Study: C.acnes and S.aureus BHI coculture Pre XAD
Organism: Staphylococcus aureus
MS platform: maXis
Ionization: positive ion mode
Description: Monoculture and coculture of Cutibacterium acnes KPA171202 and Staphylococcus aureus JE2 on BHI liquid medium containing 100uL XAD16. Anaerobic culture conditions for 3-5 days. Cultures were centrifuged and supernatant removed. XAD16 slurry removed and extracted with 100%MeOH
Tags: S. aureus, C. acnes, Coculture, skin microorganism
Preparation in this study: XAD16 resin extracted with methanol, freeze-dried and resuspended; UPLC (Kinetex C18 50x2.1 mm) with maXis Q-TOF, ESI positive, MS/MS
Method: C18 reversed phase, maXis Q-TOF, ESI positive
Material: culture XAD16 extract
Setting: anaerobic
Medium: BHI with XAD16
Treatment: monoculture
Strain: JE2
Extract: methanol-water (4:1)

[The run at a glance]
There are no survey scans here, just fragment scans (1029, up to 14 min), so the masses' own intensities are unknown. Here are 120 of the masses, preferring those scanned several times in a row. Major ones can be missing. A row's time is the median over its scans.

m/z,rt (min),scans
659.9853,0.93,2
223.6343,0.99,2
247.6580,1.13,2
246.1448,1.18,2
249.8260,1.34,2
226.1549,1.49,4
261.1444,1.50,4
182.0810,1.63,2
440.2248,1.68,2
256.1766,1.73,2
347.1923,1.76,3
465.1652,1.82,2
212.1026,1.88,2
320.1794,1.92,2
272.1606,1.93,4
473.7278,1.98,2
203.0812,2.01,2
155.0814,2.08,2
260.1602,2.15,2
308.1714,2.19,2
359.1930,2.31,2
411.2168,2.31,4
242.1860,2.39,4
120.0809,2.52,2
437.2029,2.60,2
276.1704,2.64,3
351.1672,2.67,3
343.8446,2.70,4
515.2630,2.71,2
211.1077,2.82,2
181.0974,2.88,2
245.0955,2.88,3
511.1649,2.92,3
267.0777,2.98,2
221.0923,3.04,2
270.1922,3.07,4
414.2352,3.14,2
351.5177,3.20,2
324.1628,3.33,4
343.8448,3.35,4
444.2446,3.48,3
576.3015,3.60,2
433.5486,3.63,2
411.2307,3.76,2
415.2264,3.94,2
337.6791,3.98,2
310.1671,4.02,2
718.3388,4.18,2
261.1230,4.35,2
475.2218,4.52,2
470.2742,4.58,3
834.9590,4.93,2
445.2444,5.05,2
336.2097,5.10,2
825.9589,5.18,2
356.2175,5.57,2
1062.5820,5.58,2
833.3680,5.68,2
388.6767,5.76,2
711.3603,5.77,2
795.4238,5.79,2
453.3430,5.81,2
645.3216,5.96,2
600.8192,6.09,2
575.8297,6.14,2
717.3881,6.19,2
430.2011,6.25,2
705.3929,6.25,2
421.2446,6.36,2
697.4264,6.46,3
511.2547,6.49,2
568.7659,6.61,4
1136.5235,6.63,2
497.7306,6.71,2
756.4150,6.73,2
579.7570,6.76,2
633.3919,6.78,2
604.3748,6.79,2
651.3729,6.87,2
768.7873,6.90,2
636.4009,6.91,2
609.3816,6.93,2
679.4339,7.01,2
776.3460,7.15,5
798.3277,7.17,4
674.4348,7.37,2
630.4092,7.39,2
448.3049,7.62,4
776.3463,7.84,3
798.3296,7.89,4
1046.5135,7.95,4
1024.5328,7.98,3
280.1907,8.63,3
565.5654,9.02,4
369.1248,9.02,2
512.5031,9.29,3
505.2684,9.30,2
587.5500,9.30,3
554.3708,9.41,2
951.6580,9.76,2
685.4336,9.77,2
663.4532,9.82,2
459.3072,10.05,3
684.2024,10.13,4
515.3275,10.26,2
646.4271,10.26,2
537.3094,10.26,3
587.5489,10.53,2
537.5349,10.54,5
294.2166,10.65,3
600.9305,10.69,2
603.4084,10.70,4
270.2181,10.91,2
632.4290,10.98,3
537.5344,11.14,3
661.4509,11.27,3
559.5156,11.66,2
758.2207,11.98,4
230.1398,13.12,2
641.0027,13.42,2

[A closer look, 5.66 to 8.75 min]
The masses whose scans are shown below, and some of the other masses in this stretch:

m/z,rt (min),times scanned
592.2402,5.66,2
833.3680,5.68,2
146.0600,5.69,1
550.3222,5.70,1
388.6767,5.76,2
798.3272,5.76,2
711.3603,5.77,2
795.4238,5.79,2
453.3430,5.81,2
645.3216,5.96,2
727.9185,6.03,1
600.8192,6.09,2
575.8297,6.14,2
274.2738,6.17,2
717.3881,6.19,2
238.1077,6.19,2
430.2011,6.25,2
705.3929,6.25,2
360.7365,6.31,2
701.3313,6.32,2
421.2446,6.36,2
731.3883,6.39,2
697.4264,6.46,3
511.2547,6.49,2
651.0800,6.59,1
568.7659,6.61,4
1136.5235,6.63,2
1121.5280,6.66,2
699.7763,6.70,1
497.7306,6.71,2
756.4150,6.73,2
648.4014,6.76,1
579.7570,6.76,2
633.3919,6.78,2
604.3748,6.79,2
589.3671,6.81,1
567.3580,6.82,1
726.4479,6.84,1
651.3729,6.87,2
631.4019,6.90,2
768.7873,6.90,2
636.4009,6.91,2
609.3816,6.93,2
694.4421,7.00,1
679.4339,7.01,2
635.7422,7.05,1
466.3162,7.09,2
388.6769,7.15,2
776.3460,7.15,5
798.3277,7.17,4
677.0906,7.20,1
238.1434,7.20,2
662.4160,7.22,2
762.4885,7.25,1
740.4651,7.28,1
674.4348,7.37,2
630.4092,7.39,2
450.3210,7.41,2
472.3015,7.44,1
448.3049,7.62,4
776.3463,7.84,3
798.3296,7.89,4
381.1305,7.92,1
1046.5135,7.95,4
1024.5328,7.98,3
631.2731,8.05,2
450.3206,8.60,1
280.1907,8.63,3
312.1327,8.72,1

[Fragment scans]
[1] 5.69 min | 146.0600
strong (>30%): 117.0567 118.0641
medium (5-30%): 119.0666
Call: Mass differences fit CO to 118.0641. The ion is C9H8NO+. A better scan would help confirm this.

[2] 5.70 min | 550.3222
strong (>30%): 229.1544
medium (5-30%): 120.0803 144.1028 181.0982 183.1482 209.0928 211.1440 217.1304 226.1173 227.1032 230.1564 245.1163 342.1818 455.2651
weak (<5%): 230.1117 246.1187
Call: Fragments with one fitting formula: 144.1028 C7H14NO2+, 120.0803 C8H10N+. No confident formula. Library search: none.

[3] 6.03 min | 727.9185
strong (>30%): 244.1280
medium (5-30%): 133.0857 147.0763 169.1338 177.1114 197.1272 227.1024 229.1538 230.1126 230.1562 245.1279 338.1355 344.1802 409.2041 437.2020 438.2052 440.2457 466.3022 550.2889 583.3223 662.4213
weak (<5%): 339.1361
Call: Fragments with one fitting formula: 169.1338 C9H17N2O+, 147.0763 C5H11N2O3+. No confident formula. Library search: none.

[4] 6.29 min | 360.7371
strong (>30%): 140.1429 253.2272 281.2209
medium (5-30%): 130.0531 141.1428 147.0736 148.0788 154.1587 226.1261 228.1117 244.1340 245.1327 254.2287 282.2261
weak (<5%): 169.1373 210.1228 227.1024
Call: Fragments with one fitting formula: 154.1587 C10H20N+, 140.1429 C9H18N+. No confident formula. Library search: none.

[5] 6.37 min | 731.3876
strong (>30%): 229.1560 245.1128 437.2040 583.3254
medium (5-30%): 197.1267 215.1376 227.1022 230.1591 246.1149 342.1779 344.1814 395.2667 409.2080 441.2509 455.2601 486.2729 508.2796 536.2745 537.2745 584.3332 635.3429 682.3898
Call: No confident formula. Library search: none.

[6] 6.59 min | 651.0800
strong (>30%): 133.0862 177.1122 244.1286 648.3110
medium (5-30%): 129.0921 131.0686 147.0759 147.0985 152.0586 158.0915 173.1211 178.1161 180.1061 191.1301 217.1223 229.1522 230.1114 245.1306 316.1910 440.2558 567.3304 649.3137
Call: Fragments with one fitting formula: 147.0759 C5H11N2O3+, 133.0862 C6H13O3+. Possible markers: 133.0862 (polyethylene glycol unit). No confident formula. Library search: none.

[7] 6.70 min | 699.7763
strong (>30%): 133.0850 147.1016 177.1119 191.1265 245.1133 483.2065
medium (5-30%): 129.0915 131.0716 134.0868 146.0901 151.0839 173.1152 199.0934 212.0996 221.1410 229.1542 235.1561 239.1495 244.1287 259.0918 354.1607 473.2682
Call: Fragments with one fitting formula: 147.1016 C7H15O3+, 129.0915 C7H13O2+. No confident formula. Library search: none.

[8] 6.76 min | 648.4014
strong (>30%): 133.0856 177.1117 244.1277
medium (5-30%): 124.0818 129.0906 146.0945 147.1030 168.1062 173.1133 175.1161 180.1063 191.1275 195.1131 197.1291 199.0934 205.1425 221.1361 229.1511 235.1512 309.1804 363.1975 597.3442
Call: No confident formula. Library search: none.

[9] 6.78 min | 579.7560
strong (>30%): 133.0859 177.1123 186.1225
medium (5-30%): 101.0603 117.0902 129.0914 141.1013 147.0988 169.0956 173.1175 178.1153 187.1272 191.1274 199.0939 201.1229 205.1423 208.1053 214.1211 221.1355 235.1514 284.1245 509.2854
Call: Fragments with one fitting formula: 173.1175 C9H17O3+, 129.0914 C7H13O2+, 101.0603 C5H9O2+. No confident formula. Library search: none.

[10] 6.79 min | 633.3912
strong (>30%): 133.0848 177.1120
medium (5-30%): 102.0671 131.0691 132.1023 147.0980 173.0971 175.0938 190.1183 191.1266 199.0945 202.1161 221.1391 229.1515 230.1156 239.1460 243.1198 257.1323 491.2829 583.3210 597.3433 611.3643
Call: Fragments with one fitting formula: 132.1023 C6H14NO2+. No confident formula. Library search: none.

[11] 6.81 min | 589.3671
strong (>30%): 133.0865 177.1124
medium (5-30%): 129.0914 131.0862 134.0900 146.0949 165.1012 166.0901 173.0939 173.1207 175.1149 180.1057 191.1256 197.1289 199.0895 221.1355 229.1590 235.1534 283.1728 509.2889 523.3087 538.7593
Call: [M+NH4]+ of C24H49N3O12; best candidate, uncertain: [N-]=[N+]=NCCOCCOCCOCCOCCOCCOCCOCCOCCOCCOCCOCCO. A better scan would help confirm this.
Ranked candidates for C24H49N3O12 [M+NH4]+: 64% [N-]=[N+]=NCCOCCOCCOCCOCCOCCOCCOCCOCCOCCOCCOCCO | 36% something else

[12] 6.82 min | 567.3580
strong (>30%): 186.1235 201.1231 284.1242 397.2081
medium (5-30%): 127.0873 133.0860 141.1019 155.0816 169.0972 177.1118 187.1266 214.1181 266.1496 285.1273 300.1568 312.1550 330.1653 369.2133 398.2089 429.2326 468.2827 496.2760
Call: Fragments with one fitting formula: 155.0816 C7H11N2O2+, 133.0860 C6H13O3+, 127.0873 C6H11N2O+. No confident formula. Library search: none.

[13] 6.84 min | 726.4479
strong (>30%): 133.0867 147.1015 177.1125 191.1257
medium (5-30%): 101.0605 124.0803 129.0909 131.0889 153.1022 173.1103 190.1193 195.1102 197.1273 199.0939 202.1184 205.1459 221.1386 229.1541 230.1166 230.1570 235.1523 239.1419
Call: Fragments with one fitting formula: 133.0867 C6H13O3+, 101.0605 C5H9O2+. Possible markers: 133.0867 (polyethylene glycol unit). No confident formula. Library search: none.

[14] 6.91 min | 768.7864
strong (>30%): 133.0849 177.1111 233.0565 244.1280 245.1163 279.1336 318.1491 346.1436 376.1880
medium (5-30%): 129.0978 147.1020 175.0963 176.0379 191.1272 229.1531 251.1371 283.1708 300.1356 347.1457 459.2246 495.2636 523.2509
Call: Fragments with one fitting formula: 147.1020 C7H15O3+. No confident formula. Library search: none.

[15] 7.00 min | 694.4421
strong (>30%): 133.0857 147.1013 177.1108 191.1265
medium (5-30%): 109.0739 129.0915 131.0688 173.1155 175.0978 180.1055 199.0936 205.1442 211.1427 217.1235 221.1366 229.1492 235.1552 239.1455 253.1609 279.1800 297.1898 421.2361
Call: Fragments with one fitting formula: 129.0915 C7H13O2+. No confident formula. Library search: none.

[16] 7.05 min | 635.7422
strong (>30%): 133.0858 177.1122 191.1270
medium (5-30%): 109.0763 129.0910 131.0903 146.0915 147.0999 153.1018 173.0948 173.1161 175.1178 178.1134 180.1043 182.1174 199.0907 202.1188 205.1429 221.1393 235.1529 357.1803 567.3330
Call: Fragments with one fitting formula: 109.0763 C6H9N2+. No confident formula. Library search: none.

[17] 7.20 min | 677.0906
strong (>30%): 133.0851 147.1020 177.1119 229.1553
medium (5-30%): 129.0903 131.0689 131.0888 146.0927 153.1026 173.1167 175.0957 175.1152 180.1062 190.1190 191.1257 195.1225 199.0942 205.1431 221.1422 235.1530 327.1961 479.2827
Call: Fragments with one fitting formula: 153.1026 C8H13N2O+, 147.1020 C7H15O3+. No confident formula. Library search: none.

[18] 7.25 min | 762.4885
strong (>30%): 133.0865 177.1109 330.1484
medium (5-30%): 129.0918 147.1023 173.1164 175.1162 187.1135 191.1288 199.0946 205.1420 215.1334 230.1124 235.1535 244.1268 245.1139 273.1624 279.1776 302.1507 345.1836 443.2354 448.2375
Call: Fragments with one fitting formula: 147.1023 C7H15O3+, 133.0865 C6H13O3+, 129.0918 C7H13O2+. Possible markers: 133.0865 (polyethylene glycol unit). No confident formula. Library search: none.

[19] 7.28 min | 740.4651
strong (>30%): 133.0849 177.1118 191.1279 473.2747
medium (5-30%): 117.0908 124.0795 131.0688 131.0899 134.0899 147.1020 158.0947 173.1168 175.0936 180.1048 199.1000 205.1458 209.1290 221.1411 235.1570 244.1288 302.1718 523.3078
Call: Tentative composition C32H70NO17+. A better scan would help confirm this.

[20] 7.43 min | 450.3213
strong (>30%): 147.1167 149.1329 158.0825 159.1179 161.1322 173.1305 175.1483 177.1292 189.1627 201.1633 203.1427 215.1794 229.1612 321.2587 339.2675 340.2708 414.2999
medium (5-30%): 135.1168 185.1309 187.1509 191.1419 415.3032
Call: Mass differences fit 2 H2O to 414.2999. [M+H]+ of C26H43NO5; best candidate, uncertain: Glycoursodeoxycholic acid, CC(CCC(=O)NCC(=O)O)C1CCC2C3C(O)CC4CC(O)CCC4(C)C3CCC12C. Class: Steroids and steroid derivatives.
Ranked candidates for C26H43NO5 [M+H]+: 64% Glycoursodeoxycholic acid, CC(CCC(=O)NCC(=O)O)C1CCC2C3C(O)CC4CC(O)CCC4(C)C3CCC12C | 3% glycodeoxycholic acid, CC(CCC(=O)NCC(=O)O)C1CCC2C3CCC4CC(O)CCC4(C)C3CC(O)C12C | 33% something else

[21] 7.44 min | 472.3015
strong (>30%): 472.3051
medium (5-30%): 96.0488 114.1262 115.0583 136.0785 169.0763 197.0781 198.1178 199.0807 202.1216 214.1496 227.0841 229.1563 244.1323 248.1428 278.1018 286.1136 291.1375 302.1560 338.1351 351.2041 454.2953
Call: Elutes with scan 20, and the two masses fit one molecule, C26H43NO5, as [M+H]+ there and [M+Na]+ here. So this ion is probably C26H43NNaO5+.

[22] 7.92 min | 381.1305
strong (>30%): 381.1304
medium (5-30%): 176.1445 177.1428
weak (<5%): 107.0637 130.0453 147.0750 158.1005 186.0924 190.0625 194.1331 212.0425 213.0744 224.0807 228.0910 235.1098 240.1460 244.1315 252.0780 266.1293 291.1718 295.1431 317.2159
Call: The ion is C20H22NaO6+. Another ion of the same compound would help confirm this.

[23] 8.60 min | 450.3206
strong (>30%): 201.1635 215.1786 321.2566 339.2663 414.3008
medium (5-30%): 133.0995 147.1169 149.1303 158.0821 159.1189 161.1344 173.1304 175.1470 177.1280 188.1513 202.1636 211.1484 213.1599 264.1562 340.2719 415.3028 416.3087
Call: Mass differences fit 2 H2O to 414.3008. Likely formula C26H43NO5 ([M+H]+, ion C26H44NO5+). Class: Steroids and steroid derivatives. A better scan would help confirm this.
Ranked candidates for C26H43NO5 [M+H]+: 23% glycodeoxycholic acid, CC(CCC(=O)NCC(=O)O)C1CCC2C3CCC4CC(O)CCC4(C)C3CC(O)C12C | 7% Glycoursodeoxycholic acid, CC(CCC(=O)NCC(=O)O)C1CCC2C3C(O)CC4CC(O)CCC4(C)C3CCC12C | 70% something else

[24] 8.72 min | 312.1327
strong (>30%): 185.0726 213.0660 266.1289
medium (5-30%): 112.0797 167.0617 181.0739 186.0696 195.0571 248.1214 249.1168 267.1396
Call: The ion is C17H18N3O3+. A better scan would help confirm this.

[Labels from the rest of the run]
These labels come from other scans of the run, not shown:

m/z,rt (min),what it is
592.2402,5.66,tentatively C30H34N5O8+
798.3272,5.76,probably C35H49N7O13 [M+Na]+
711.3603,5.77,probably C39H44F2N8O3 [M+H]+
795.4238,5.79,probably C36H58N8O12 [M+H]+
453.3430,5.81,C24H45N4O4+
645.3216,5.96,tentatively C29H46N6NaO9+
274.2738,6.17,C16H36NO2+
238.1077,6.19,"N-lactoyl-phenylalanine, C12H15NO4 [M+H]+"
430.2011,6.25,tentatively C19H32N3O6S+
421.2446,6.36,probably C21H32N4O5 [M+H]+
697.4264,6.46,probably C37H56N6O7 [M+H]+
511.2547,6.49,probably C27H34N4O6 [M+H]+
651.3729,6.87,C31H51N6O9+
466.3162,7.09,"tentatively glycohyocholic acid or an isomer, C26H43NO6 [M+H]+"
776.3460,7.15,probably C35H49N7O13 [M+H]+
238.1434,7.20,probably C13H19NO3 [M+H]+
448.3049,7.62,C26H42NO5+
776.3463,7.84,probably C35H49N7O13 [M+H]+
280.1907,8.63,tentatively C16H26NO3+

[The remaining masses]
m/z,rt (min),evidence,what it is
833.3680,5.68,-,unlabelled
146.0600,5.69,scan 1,probably C9H8NO+
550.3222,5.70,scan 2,unlabelled
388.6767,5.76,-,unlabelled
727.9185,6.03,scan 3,unlabelled
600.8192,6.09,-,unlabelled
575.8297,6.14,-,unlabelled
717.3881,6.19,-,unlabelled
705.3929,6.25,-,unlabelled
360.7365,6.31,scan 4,unlabelled
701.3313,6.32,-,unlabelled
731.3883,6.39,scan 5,unlabelled
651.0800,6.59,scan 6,unlabelled
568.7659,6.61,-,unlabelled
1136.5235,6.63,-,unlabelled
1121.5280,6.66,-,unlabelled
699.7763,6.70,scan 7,unlabelled
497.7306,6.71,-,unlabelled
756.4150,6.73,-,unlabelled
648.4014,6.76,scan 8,unlabelled
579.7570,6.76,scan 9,unlabelled
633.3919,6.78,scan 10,unlabelled
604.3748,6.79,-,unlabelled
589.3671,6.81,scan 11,"tentatively [N-]=[N+]=NCCOCCOCCOCCOCCOCCOCCOCCOCCOCCOCCOCCO, C24H49N3O12 [M+NH4]+, usually a lab contaminant"
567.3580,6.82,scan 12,unlabelled
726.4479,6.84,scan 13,unlabelled
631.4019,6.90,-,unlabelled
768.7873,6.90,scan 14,unlabelled
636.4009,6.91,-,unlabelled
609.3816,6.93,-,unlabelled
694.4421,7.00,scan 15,unlabelled
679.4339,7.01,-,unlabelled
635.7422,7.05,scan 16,unlabelled
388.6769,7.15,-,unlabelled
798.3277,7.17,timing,probably [M+Na]+ of the molecule that gives 776.3460 (C35H49N7O13)
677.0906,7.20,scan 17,unlabelled
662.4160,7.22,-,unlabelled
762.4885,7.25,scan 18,unlabelled
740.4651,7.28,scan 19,tentatively C32H70NO17+
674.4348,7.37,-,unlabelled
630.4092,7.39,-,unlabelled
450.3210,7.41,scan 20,"tentatively Glycoursodeoxycholic acid, C26H43NO5 [M+H]+"
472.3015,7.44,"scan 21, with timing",probably [M+Na]+ of the molecule that gives 450.3210 (tentatively Glycoursodeoxycholic acid)
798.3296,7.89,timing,probably [M+Na]+ of the molecule that gives 776.3463 (C35H49N7O13)
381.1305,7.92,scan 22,probably C20H22NaO6+
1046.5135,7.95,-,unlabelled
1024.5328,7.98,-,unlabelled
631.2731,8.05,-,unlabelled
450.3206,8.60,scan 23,probably C26H43NO5 [M+H]+
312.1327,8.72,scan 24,probably C17H18N3O3+

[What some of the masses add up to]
- At 7.15 min, 2 masses probably come from one molecule, C35H49N7O13: 776.3460 [M+H]+ and 798.3277 [M+Na]+.
- At 7.41 min, 2 masses probably come from one molecule, tentatively Glycoursodeoxycholic acid (C26H43NO5): 450.3210 [M+H]+ and 472.3015 [M+Na]+.
- At 7.84 min, 2 masses probably come from one molecule, C35H49N7O13: 776.3463 [M+H]+ and 798.3296 [M+Na]+.